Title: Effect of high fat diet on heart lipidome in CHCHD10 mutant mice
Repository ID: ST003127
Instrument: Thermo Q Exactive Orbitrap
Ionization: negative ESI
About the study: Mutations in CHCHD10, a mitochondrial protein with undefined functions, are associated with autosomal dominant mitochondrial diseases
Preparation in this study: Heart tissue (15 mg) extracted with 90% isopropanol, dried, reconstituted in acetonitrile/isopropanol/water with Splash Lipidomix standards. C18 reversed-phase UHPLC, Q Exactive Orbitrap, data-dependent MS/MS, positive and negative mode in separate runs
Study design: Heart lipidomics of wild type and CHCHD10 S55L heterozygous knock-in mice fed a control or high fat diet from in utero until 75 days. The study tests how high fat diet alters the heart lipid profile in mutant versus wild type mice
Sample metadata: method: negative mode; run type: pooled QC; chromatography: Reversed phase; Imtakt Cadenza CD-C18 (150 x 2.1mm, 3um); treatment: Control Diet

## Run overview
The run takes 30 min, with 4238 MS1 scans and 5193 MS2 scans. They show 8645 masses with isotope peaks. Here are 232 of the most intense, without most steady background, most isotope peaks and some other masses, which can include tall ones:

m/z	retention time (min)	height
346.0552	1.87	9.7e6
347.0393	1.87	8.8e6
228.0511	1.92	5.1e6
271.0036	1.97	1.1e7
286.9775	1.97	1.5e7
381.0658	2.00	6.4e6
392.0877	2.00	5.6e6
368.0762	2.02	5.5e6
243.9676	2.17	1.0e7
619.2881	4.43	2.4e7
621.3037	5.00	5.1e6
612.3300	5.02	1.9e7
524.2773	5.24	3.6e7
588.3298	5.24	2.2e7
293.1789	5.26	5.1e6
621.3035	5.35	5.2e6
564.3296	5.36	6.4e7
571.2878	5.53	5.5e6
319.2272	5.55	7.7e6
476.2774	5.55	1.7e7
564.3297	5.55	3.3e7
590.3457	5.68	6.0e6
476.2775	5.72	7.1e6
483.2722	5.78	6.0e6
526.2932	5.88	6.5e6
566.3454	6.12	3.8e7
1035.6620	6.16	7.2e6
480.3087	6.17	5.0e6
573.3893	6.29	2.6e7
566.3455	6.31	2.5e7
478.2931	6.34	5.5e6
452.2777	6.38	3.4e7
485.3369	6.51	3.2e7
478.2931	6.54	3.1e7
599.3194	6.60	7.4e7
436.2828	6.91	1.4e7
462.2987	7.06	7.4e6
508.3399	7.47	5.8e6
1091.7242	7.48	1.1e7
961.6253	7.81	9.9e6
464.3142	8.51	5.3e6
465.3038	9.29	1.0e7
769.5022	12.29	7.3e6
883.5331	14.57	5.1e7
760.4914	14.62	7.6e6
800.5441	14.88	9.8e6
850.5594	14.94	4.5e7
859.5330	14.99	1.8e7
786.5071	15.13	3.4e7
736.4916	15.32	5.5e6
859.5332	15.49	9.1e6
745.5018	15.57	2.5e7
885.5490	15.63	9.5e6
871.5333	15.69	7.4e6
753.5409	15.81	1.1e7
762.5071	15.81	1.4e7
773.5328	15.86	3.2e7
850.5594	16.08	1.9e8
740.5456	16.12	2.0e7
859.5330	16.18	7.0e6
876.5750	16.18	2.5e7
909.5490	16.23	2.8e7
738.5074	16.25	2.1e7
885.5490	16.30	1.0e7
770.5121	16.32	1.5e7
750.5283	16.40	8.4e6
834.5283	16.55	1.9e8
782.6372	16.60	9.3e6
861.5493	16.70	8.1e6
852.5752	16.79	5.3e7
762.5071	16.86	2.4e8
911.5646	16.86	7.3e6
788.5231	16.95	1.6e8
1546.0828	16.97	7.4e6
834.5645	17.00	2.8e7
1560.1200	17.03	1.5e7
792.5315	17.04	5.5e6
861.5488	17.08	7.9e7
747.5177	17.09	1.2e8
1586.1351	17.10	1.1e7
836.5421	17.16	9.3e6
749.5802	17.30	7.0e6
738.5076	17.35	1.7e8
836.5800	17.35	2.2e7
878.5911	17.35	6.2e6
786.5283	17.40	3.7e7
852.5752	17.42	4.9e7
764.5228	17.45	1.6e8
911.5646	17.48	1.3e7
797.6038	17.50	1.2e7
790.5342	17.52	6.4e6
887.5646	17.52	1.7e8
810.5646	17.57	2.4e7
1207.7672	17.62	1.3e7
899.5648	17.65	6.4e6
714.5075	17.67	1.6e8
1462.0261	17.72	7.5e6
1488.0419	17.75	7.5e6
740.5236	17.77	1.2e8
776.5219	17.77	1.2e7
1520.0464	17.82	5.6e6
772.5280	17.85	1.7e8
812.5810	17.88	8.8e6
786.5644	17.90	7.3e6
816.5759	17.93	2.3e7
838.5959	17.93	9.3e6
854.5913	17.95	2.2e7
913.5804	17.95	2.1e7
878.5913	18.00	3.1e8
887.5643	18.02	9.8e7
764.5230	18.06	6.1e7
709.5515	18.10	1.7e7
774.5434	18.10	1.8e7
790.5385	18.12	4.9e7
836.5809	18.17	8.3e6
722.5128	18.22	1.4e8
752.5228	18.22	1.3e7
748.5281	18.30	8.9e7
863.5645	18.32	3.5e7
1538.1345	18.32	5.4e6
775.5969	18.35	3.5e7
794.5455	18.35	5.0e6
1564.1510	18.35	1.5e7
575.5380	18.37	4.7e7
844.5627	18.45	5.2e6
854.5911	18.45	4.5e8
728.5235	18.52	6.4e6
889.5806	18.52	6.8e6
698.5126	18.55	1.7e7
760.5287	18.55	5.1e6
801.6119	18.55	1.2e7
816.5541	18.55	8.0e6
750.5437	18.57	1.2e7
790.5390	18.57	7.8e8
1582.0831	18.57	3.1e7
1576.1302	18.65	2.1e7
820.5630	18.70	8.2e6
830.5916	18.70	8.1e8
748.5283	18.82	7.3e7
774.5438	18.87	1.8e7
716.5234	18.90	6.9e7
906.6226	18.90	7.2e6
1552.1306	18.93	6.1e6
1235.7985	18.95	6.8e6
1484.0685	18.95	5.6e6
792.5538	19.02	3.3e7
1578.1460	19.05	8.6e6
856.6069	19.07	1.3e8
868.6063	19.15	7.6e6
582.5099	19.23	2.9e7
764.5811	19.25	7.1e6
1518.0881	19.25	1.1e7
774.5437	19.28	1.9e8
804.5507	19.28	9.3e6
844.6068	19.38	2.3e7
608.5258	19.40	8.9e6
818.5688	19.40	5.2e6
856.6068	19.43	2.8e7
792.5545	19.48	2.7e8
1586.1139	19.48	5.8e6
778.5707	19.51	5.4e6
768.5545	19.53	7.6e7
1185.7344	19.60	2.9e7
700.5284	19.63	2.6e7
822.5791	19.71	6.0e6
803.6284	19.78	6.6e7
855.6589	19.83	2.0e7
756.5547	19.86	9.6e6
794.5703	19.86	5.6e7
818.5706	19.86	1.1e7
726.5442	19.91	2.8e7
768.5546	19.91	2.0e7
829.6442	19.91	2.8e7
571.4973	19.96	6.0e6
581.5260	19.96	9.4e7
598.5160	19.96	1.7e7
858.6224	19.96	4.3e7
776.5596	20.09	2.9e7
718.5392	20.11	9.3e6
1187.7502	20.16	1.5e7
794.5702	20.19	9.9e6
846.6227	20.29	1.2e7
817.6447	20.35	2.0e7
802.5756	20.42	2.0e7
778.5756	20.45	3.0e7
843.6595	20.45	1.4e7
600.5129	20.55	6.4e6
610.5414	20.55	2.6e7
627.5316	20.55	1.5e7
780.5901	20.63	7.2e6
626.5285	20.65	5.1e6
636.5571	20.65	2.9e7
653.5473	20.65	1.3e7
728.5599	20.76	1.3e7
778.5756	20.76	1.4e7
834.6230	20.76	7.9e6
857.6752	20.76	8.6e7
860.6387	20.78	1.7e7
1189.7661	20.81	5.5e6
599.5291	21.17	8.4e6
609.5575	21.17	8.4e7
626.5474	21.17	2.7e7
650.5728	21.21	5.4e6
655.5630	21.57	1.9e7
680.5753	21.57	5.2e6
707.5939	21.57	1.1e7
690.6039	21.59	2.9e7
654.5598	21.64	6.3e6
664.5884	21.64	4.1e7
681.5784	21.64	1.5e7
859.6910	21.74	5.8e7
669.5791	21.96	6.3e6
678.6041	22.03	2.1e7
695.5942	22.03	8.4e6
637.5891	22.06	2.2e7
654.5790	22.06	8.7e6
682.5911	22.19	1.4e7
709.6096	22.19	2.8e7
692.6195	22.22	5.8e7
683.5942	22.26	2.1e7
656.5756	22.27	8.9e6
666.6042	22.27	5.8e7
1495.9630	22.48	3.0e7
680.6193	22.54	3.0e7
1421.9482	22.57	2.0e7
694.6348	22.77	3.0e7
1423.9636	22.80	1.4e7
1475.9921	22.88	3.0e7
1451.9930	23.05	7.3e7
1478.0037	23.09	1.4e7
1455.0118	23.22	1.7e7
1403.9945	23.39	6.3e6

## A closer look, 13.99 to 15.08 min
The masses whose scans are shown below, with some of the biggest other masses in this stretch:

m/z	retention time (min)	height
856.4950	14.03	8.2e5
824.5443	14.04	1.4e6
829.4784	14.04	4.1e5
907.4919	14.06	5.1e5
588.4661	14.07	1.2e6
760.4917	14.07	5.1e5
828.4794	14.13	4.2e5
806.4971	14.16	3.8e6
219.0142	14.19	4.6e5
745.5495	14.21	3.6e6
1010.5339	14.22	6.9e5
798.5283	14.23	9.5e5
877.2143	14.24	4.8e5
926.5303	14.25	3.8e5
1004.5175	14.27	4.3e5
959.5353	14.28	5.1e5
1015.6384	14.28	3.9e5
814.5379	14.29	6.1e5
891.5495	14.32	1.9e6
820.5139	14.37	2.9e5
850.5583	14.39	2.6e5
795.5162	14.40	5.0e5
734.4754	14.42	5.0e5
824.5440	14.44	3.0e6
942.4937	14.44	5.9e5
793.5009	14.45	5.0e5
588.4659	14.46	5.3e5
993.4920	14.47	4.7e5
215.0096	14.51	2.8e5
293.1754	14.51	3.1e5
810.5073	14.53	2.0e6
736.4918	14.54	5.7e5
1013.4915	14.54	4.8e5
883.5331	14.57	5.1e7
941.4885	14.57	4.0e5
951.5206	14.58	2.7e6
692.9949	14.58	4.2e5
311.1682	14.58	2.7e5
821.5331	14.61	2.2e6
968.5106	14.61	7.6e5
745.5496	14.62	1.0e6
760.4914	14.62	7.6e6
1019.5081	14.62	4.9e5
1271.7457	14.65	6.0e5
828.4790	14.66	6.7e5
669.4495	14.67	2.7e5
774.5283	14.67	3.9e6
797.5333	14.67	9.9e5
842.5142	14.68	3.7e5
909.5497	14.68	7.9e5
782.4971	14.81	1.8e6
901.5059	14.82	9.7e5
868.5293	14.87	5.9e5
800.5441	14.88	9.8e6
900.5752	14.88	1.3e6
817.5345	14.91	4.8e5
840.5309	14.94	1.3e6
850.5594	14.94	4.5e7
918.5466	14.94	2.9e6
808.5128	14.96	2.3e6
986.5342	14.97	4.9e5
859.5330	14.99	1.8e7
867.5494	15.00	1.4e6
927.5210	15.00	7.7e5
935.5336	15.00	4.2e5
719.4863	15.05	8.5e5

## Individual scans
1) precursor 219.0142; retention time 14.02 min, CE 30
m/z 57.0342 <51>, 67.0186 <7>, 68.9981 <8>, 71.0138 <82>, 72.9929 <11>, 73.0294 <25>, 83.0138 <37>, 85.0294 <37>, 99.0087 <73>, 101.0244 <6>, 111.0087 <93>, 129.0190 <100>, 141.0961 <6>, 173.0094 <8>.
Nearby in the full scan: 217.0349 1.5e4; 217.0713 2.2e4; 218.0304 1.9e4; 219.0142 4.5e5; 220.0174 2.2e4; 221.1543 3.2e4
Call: Ion formula C7H7O8-; adduct and structure open. Estimated probability 0.99.
Annotated peaks: 57.0342 = C3H5O- (C4H2O7 lost) | 67.0186 = C4H3O- (C3H4O7 lost) | 68.9981 = C3HO2- (C4H6O6 lost) | 71.0138 = C3H3O2- (C4H4O6 lost) | 72.9929 = C2HO3- (C5H6O5 lost) | 73.0294 = C3H5O2- (C4H2O6 lost) | 83.0138 = C4H3O2- (C3H4O6 lost) | 85.0294 = C4H5O2- (C3H2O6 lost) | 99.0087 = C4H3O3- (C3H4O5 lost) | 101.0244 = C4H5O3- (C3H2O5 lost) | 111.0087 = C5H3O3- (C2H4O5 lost) | 129.0190 = C5H5O4- (C2H2O4 lost) | 173.0094 = C6H5O6- (CH2O2 lost)

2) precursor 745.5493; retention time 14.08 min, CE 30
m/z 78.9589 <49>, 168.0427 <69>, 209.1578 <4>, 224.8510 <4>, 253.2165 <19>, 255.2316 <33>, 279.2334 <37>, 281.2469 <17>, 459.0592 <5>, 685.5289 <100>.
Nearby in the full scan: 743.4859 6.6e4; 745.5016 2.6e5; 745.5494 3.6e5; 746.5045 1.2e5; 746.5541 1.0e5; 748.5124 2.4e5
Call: SM 34:2;O2, C39H77N2O6P, [M+HCOO]-; sphingomyelin by its class-specific fragments.
Annotated peaks: 78.9589 = O3P- | 168.0427 = C4H11NO4P- | 253.2165 = C16H29O2- | 279.2334 = C18H31O2- | 685.5289 = C38H74N2O6P- (C2H4O2 lost)

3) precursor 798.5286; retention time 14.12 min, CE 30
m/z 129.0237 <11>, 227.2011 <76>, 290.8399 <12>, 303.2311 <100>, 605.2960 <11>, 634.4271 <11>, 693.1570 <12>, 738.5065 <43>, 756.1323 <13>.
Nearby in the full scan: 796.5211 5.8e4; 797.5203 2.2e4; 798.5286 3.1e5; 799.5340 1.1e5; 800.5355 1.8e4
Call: phosphatidylcholine; PC 14:0_20:4; C42H76NO8P; [M+HCOO]-. Chain lengths come from the fragments; sn-positions and double-bond positions are open.
Annotated peaks: 227.2011 = C14H27O2- | 738.5065 = C41H73NO8P- (C2H4O2 lost)

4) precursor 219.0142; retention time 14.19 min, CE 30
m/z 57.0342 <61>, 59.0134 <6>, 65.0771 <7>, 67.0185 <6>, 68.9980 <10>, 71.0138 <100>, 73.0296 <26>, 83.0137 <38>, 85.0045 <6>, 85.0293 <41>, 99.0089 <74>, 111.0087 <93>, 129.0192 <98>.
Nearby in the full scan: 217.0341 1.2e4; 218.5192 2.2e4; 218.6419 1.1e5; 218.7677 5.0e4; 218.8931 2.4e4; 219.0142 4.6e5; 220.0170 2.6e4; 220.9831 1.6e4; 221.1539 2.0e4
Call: Ion formula C7H7O8-; adduct and structure open. Estimated probability 0.99.
Annotated peaks: 57.0342 = C3H5O- (C4H2O7 lost) | 59.0134 = C2H3O2- (C5H4O6 lost) | 67.0185 = C4H3O- (C3H4O7 lost) | 68.9980 = C3HO2- (C4H6O6 lost) | 71.0138 = C3H3O2- (C4H4O6 lost) | 73.0296 = C3H5O2- (C4H2O6 lost) | 83.0137 = C4H3O2- (C3H4O6 lost) | 85.0293 = C4H5O2- (C3H2O6 lost) | 99.0089 = C4H3O3- (C3H4O5 lost) | 111.0087 = C5H3O3- (C2H4O5 lost) | 129.0192 = C5H5O4- (C2H2O4 lost)

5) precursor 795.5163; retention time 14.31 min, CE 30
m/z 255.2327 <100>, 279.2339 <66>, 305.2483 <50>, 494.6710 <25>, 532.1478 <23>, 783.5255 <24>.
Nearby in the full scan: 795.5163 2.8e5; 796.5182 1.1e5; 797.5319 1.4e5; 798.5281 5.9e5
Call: Likely formula C44H77O10P ([M-H]-, ion C44H76O10P-). Estimated probability 0.72.
Annotated peaks: 255.2327 = C16H31O2- | 305.2483 = C20H33O2-

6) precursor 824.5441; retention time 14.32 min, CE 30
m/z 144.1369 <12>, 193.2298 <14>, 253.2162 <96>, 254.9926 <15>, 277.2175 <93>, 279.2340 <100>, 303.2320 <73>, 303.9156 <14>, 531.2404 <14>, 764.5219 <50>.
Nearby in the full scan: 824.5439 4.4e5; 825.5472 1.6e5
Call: Level 3: PC 36:5 | C44H78NO8P | [M+HCOO]-.
Annotated peaks: 253.2162 = C16H29O2- | 277.2175 = C18H29O2- | 303.2320 = C20H31O2- | 764.5219 = C43H75NO8P- (C2H4O2 lost)

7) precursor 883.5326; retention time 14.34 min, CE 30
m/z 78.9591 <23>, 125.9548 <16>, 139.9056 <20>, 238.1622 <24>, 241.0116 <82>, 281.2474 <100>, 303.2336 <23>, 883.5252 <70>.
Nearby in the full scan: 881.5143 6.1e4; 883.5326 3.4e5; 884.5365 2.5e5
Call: The fragments point to phosphatidylinositol: PI 18:1_20:4, C47H81O13P, [M-H]-.
Annotated peaks: 78.9591 = O3P- | 241.0116 = C6H10O8P- | 303.2336 = C20H31O2- | 883.5252 = precursor

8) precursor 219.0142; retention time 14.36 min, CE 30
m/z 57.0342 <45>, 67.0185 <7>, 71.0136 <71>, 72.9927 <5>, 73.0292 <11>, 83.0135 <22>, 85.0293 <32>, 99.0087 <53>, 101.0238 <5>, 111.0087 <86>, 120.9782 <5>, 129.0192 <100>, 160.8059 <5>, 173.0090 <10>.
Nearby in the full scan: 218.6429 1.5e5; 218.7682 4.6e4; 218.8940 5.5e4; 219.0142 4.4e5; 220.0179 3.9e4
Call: Ion formula C7H7O8-; adduct and structure open. Estimated probability 0.99.
Annotated peaks: 57.0342 = C3H5O- (C4H2O7 lost) | 67.0185 = C4H3O- (C3H4O7 lost) | 71.0136 = C3H3O2- (C4H4O6 lost) | 72.9927 = C2HO3- (C5H6O5 lost) | 73.0292 = C3H5O2- (C4H2O6 lost) | 83.0135 = C4H3O2- (C3H4O6 lost) | 85.0293 = C4H5O2- (C3H2O6 lost) | 99.0087 = C4H3O3- (C3H4O5 lost) | 101.0238 = C4H5O3- (C3H2O5 lost) | 111.0087 = C5H3O3- (C2H4O5 lost) | 129.0192 = C5H5O4- (C2H2O4 lost) | 173.0090 = C6H5O6- (CH2O2 lost)

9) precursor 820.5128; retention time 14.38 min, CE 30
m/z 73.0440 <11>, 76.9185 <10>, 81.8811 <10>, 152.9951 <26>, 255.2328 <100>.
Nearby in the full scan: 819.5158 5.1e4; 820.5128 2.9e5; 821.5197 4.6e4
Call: A weak lead: PE 38:7, C43H72NO8P, [M+CH3COO]-. This ion alone may not settle the call. Estimated probability 0.68.
Annotated peaks: 152.9951 = C3H6O5P- | 255.2328 = C16H31O2-

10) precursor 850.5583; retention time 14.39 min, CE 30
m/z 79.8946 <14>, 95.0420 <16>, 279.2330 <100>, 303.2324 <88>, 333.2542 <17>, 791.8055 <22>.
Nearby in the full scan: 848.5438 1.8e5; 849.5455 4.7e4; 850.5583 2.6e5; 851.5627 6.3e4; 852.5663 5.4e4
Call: Likely the lipid PC 38:6 (C46H80NO8P, [M+HCOO]-). Estimated probability 0.72.
Annotated peaks: 279.2330 = C18H31O2- | 303.2324 = C20H31O2-

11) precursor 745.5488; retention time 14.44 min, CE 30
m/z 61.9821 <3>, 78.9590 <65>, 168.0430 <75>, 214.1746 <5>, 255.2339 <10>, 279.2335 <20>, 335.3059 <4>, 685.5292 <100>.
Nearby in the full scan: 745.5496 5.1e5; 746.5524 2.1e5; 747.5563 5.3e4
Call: [M+HCOO]- of SM 34:2;O2, C39H77N2O6P (rule-based lipid annotation). Only the total of carbons and double bonds is known.
Annotated peaks: 78.9590 = O3P- | 168.0430 = C4H11NO4P- | 279.2335 = C18H31O2- | 335.3059 = C21H39N2O- | 685.5292 = C38H74N2O6P- (C2H4O2 lost)

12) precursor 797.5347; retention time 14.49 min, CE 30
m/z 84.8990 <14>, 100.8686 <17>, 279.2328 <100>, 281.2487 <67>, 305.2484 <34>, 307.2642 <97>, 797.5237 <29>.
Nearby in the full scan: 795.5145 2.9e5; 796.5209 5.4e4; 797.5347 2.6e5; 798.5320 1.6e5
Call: Likely formula C44H79O10P ([M-H]-, ion C44H78O10P-). Estimated probability 0.97. Likely class: Glycerophospholipids.
Annotated peaks: 279.2328 = C18H31O2- | 281.2487 = C18H33O2- | 305.2484 = C20H33O2- | 307.2642 = C20H35O2- | 797.5237 = precursor

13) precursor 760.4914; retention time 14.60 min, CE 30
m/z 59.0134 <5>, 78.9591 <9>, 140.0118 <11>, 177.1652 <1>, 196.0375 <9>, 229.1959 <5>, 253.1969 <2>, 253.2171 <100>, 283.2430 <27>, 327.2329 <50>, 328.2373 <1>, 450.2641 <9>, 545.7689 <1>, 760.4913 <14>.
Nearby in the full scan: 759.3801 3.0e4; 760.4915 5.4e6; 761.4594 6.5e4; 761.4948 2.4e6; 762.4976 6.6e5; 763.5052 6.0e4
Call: [M-H]- of PE 16:1_22:6, C43H72NO8P (rule-based lipid annotation). Double-bond positions are not determined.
Annotated peaks: 59.0134 = C2H3O2- | 78.9591 = O3P- | 140.0118 = C2H7NO4P- | 196.0375 = C5H11NO5P- | 229.1959 = C17H25- | 253.2171 = C16H29O2- | 283.2430 = C21H31- | 327.2329 = C22H31O2- | 450.2641 = C28H36NO4- | 760.4913 = precursor

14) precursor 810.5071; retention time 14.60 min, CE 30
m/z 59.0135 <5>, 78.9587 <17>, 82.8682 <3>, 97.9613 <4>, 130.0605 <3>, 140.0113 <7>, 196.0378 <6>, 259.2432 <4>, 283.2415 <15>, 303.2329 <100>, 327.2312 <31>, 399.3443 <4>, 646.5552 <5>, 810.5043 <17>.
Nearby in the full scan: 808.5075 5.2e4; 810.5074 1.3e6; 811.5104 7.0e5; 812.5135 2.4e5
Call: Level 3: PE 20:4_22:6 | C47H74NO8P | [M-H]-. Double-bond positions are not determined.
Annotated peaks: 59.0135 = C2H3O2- | 78.9587 = O3P- | 140.0113 = C2H7NO4P- | 196.0378 = C5H11NO5P- | 259.2432 = C19H31- | 303.2329 = C20H31O2- | 327.2312 = C15H36O5P- | 646.5552 = C44H72NO2- (C3HO6P lost) | 810.5043 = precursor

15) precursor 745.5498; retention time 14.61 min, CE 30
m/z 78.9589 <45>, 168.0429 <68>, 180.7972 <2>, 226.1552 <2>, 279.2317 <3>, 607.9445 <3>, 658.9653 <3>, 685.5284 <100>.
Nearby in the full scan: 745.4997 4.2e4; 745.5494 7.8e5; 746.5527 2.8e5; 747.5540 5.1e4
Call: Fragments are those of a sphingomyelin. Mass fits SM 34:2;O2, C39H77N2O6P, as [M+HCOO]-.
Annotated peaks: 78.9589 = O3P- | 168.0429 = C4H11NO4P- | 685.5284 = C38H74N2O6P- (C2H4O2 lost)

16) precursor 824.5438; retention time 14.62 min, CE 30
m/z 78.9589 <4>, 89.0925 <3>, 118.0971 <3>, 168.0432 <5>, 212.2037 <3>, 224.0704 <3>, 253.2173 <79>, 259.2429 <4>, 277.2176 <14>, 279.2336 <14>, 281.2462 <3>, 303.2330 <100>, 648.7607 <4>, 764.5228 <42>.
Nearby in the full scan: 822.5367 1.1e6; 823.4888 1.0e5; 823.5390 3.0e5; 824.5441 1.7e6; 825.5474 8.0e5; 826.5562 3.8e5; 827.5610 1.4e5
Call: Level 3: PC 16:1_20:4 | C44H78NO8P | [M+HCOO]-.
Annotated peaks: 168.0432 = C4H11NO4P- | 253.2173 = C16H29O2- | 259.2429 = C19H31- | 277.2176 = C18H29O2- | 279.2336 = C18H31O2- | 303.2330 = C20H31O2- | 764.5228 = C43H75NO8P- (C2H4O2 lost)

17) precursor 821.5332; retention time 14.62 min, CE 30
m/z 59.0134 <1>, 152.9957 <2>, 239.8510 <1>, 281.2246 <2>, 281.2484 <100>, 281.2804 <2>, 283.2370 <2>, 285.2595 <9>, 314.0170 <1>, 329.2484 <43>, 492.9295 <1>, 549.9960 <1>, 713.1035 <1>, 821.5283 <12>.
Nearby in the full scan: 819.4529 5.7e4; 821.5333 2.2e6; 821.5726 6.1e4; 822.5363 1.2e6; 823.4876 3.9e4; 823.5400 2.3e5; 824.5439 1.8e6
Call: [M-H]- of PG 18:1_22:5, C46H79O10P (rule-based lipid annotation).
Annotated peaks: 281.2484 = C18H33O2- | 285.2595 = C21H33- | 329.2484 = C22H33O2- | 821.5283 = precursor

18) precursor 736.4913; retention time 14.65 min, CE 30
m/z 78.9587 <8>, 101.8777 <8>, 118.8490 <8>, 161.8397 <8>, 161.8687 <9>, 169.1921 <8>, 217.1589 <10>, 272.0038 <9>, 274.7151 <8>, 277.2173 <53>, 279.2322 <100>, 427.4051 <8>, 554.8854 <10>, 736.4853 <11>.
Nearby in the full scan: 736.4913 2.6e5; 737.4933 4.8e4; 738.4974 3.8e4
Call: Likely formula C41H72NO8P ([M-H]-, ion C41H71NO8P-). Estimated probability 0.94. Likely class: Glycerophospholipids.
Structure candidates for C41H72NO8P [M-H]-, most likely first: CCC=CCC=CCC=CCCCCCCCC(=O)NCCOP(=O)(O)OCC(O)COC(=O)CCCCCCCC=CC=CCCCCCC (8%) | CCCCCC=CCC=CCC=CCCCCC(=O)NCCOP(=O)(O)OCC(O)COC(=O)CCCCCCCC=CCC=CCCCCC (8%) | CCC=CCC=CCC=CCCCCCCCC(=O)OCC(O)COP(=O)(O)OCCNC(=O)CCCCCCCC=CCC=CCCCCC (6%) | other (78%)
Annotated peaks: 78.9587 = O3P- | 217.1589 = C15H21O- | 277.2173 = C18H29O2- | 279.2322 = C18H31O2- | 736.4853 = precursor

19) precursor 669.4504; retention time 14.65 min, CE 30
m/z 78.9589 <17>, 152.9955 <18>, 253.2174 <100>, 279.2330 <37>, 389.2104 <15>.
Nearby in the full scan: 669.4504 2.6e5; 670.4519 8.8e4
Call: phosphatidic acid; PA 16:1_18:2; C37H67O8P; [M-H]-. Chain lengths come from the fragments; sn-positions and double-bond positions are open.
Annotated peaks: 78.9589 = O3P- | 152.9955 = C3H6O5P- | 253.2174 = C16H29O2- | 279.2330 = C18H31O2- | 389.2104 = C19H34O6P-

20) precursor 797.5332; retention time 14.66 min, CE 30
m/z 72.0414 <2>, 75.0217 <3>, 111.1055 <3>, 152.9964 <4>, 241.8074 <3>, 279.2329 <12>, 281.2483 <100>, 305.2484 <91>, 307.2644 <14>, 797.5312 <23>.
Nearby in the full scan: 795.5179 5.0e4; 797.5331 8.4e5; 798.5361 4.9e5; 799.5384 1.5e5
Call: The fragments point to phosphatidylglycerol (or its isomer BMP): PG 18:1_20:3, C44H79O10P, [M-H]-. Chain lengths come from the fragments; sn-positions and double-bond positions are open.
Annotated peaks: 279.2329 = C18H31O2- | 281.2483 = C18H33O2- | 305.2484 = C20H33O2- | 307.2644 = C20H35O2- | 797.5312 = precursor

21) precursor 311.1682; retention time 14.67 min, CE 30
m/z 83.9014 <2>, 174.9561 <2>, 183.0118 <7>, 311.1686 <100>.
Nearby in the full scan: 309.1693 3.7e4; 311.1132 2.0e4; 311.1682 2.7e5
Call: [M-H]- of C17H28O3S; a weak lead is C11-LAS, CCCCCCC(CCCC)c1ccc(S(=O)(=O)O)cc1 or something close to it. Estimated probability 0.59. Likely class: Benzene and substituted derivatives.
Structure candidates for C17H28O3S [M-H]-, most likely first: C11-LAS, CCCCCCC(CCCC)c1ccc(S(=O)(=O)O)cc1 (35%) | 4-undecan-3-ylbenzenesulfonic acid, CCCCCCCCC(CC)c1ccc(S(=O)(=O)O)cc1 (8%) | 4-undecylbenzenesulfonic acid, CCCCCCCCCCCc1ccc(S(=O)(=O)O)cc1 (4%) | other (53%)
Annotated peaks: 183.0118 = C8H7O3S- (C9H20 lost) | 311.1686 = precursor

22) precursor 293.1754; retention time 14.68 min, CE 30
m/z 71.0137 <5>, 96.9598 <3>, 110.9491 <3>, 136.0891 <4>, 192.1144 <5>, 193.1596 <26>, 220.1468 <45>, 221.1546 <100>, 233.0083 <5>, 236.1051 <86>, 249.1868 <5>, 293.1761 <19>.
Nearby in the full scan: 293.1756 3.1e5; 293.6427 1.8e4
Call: Likely CC(C)(C)C1=CC(O)(CCC(=O)O)C=C(C(C)(C)C)C1=O or a close isomer (C17H26O4, [M-H]-). Estimated probability 0.83. Likely class: Prenol lipids.
Structure candidates for C17H26O4 [M-H]-, most likely first: CC(C)(C)C1=CC(O)(CCC(=O)O)C=C(C(C)(C)C)C1=O (45%) | other (55%)
Annotated peaks: 71.0137 = C3H3O2- | 193.1596 = C13H21O- (C4H4O3 lost) | 220.1468 = C14H20O2-• | 221.1546 = C14H21O2- (C3H4O2 lost) | 236.1051 = C13H16O4-• | 249.1868 = C16H25O2- (CO2 lost) | 293.1761 = precursor

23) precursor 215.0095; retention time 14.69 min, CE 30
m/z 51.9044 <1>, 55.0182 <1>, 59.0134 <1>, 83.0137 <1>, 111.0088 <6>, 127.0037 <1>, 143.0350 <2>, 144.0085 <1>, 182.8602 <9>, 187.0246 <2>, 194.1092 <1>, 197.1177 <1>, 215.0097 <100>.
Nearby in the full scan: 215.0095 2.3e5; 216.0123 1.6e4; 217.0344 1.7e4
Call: Best ion formula, uncertain: C10H3N2O4-.

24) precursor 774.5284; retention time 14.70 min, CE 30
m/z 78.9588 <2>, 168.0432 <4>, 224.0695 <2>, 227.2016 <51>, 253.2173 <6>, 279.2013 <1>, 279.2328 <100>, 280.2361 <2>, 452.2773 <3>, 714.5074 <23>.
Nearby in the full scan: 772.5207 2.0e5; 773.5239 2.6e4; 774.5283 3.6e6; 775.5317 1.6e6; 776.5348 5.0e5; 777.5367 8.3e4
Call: Level 3: PC 14:0_18:2 | C40H76NO8P | [M+HCOO]-. Double-bond positions are not determined.
Annotated peaks: 227.2016 = C14H27O2- | 253.2173 = C16H29O2- | 279.2328 = C18H31O2- | 714.5074 = C39H73NO8P- (C2H4O2 lost)

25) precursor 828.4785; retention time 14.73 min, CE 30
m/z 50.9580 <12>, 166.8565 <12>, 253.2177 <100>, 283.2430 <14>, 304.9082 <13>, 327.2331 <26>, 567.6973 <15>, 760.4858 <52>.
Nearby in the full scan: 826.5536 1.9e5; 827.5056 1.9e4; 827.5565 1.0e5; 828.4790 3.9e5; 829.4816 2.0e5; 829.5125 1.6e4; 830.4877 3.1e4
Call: Comes out with scan 13, and together they fit one molecule, C43H72NO8P, as [M-H]- there and [M-H+HCOONa]- here. A weak lead: PE 38:7, C43H72NO8P, [M-H+HCOONa]-. This ion alone may not settle the call. Estimated probability 0.67.
Annotated peaks: 253.2177 = C16H29O2- | 283.2430 = C21H31- | 327.2331 = C22H31O2-

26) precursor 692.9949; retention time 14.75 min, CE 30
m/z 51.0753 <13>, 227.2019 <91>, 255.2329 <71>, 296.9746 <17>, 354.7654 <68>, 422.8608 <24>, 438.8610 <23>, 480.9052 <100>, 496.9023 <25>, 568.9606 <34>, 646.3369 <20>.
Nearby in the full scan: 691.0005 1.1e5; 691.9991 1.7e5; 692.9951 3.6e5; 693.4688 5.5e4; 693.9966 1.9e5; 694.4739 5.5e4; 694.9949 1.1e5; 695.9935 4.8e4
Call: Likely inorganic or metal-containing ion. Estimated probability 0.80.

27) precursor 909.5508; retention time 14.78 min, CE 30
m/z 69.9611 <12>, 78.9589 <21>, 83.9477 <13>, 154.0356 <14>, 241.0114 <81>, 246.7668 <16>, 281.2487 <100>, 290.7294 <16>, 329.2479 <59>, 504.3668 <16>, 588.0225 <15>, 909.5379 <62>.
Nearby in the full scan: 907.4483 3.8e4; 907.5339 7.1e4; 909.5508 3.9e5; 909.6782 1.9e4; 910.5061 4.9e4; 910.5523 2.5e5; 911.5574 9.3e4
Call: Fragments are those of a phosphatidylinositol. Mass fits PI 18:1_22:5, C49H83O13P, as [M-H]-.
Annotated peaks: 78.9589 = O3P- | 241.0114 = C6H10O8P- | 281.2487 = C18H33O2- | 329.2479 = C22H33O2-

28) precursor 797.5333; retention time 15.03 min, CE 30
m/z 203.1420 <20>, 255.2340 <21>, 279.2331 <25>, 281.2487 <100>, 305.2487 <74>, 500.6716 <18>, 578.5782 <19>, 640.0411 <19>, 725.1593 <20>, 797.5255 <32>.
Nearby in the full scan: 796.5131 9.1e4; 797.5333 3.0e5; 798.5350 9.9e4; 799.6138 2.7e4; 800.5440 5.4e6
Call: Ion formula C44H78O10P-; adduct and structure open. Estimated probability 0.98. Likely class: Glycerophospholipids.
Annotated peaks: 279.2331 = C18H31O2- | 281.2487 = C18H33O2- | 305.2487 = C20H33O2- | 578.5782 = C42H74-• | 797.5255 = precursor

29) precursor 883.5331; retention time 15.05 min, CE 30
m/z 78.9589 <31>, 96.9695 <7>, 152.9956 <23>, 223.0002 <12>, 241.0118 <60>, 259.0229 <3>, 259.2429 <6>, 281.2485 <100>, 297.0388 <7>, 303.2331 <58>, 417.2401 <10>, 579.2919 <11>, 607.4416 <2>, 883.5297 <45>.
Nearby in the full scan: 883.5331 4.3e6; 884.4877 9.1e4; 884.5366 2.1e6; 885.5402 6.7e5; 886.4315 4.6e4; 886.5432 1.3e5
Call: The fragments point to phosphatidylinositol: PI 18:1_20:4, C47H81O13P, [M-H]-. Double-bond positions are not determined.
Annotated peaks: 78.9589 = O3P- | 96.9695 = H2O4P- | 152.9956 = C3H6O5P- | 223.0002 = C6H8O7P- | 241.0118 = C6H10O8P- | 259.2429 = C19H31- | 281.2485 = C18H33O2- | 297.0388 = C9H14O9P- | 303.2331 = C20H31O2- | 417.2401 = C21H38O6P- | 579.2919 = C27H48O11P- | 883.5297 = precursor

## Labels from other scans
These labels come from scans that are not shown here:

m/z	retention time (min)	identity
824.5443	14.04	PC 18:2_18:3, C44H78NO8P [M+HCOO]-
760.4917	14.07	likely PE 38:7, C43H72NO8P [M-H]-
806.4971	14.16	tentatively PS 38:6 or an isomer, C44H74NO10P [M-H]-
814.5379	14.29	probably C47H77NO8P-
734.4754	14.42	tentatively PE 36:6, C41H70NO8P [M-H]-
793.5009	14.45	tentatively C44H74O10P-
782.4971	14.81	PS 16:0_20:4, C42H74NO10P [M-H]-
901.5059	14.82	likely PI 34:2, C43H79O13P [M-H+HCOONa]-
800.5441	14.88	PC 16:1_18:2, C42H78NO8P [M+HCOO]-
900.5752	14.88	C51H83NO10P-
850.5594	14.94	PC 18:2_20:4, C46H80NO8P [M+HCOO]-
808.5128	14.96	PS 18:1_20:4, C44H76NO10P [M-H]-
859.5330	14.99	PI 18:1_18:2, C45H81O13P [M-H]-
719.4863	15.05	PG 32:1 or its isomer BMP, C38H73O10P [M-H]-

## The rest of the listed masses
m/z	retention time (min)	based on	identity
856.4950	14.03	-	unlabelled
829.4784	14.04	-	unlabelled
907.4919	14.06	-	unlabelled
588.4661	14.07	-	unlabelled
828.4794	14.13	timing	probably [M-H+HCOONa]- of the molecule that gives 760.4917 (likely PE 38:7)
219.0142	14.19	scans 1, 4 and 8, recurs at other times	C7H7O8- (perhaps background, or a peak's tail)
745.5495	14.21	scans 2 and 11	SM 34:2;O2, C39H77N2O6P [M+HCOO]-
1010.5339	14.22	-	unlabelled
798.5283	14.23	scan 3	PC 14:0_20:4, C42H76NO8P [M+HCOO]-
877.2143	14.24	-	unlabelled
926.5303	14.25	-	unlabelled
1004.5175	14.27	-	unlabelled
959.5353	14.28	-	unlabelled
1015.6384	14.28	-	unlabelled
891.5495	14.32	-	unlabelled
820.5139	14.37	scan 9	tentatively PE 38:7, C43H72NO8P [M+CH3COO]-
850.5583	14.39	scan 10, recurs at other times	likely PC 38:6, C46H80NO8P [M+HCOO]- (perhaps background, or a peak's tail)
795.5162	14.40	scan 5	probably C44H77O10P [M-H]-
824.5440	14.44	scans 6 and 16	PC 36:5, C44H78NO8P [M+HCOO]-
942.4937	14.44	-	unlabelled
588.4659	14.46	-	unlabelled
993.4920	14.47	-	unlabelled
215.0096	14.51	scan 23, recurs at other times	tentatively C10H3N2O4- (perhaps background, or a peak's tail)
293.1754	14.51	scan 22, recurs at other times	likely CC(C)(C)C1=CC(O)(CCC(=O)O)C=C(C(C)(C)C)C1=O or an isomer, C17H26O4 [M-H]-, usually a lab contaminant (perhaps background, or a peak's tail)
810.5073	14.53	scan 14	PE 20:4_22:6, C47H74NO8P [M-H]-
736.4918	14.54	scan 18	probably C41H72NO8P [M-H]-
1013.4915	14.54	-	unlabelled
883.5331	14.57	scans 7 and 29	PI 18:1_20:4, C47H81O13P [M-H]-
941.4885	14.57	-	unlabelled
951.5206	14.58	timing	probably [M-H+HCOONa]- of the molecule that gives 883.5331 (PI 18:1_20:4)
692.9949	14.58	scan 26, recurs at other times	probably an inorganic or metal-containing ion (perhaps background, or a peak's tail)
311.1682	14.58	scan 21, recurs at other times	tentatively C11-LAS or an isomer, C17H28O3S [M-H]-, usually a lab contaminant (perhaps background, or a peak's tail)
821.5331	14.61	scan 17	PG 18:1_22:5 or its isomer BMP, C46H79O10P [M-H]-
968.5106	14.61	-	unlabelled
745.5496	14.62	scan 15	SM 34:2;O2, C39H77N2O6P [M+HCOO]-
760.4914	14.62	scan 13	PE 16:1_22:6, C43H72NO8P [M-H]-
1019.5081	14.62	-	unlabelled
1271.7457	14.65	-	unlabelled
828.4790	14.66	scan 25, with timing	probably [M-H+HCOONa]- of the molecule that gives 760.4914 (PE 16:1_22:6)
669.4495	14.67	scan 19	PA 16:1_18:2, C37H67O8P [M-H]-
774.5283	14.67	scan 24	PC 14:0_18:2, C40H76NO8P [M+HCOO]-
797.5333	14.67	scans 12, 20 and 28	PG 18:1_20:3 or its isomer BMP, C44H79O10P [M-H]-
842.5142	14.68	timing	probably [M+HCOO+HCOONa]- of the molecule that gives 774.5283 (PC 14:0_18:2)
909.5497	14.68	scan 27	PI 18:1_22:5, C49H83O13P [M-H]-
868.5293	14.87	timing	probably [M+HCOO+HCOONa]- of the molecule that gives 800.5441 (PC 16:1_18:2)
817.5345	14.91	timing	probably [M+NO3]- of the molecule that gives 800.5441 (PC 16:1_18:2)
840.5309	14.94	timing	probably [M+Cl]- of the molecule that gives 850.5594 (PC 18:2_20:4)
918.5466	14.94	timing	probably [M+HCOO+HCOONa]- of the molecule that gives 850.5594 (PC 18:2_20:4)
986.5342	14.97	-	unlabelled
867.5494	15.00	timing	probably [M+NO3]- of the molecule that gives 850.5594 (PC 18:2_20:4)
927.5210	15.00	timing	probably [M-H+HCOONa]- of the molecule that gives 859.5330 (PI 18:1_18:2)
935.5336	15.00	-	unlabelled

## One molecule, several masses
- At 14.07 min, 2 masses probably come from one molecule, likely PE 38:7 (C43H72NO8P): 760.4917 [M-H]- and 828.4794 [M-H+HCOONa]-.
- At 14.57 min, 2 masses probably come from one molecule, PI 18:1_20:4 (C47H81O13P): 883.5331 [M-H]- and 951.5206 [M-H+HCOONa]-.
- At 14.62 min, 2 masses probably come from one molecule, PE 16:1_22:6 (C43H72NO8P): 760.4914 [M-H]- and 828.4790 [M-H+HCOONa]-.
- At 14.67 min, 2 masses probably come from one molecule, PC 14:0_18:2 (C40H76NO8P): 774.5283 [M+HCOO]- and 842.5142 [M+HCOO+HCOONa]-.
- At 14.88 min, 3 masses probably come from one molecule, PC 16:1_18:2 (C42H78NO8P): 800.5441 [M+HCOO]-, 817.5345 [M+NO3]- and 868.5293 [M+HCOO+HCOONa]-.
- At 14.94 min, 4 masses probably come from one molecule, PC 18:2_20:4 (C46H80NO8P): 850.5594 [M+HCOO]-, 840.5309 [M+Cl]-, 867.5494 [M+NO3]- and 918.5466 [M+HCOO+HCOONa]-.
- At 14.99 min, 2 masses probably come from one molecule, PI 18:1_18:2 (C45H81O13P): 859.5330 [M-H]- and 927.5210 [M-H+HCOONa]-.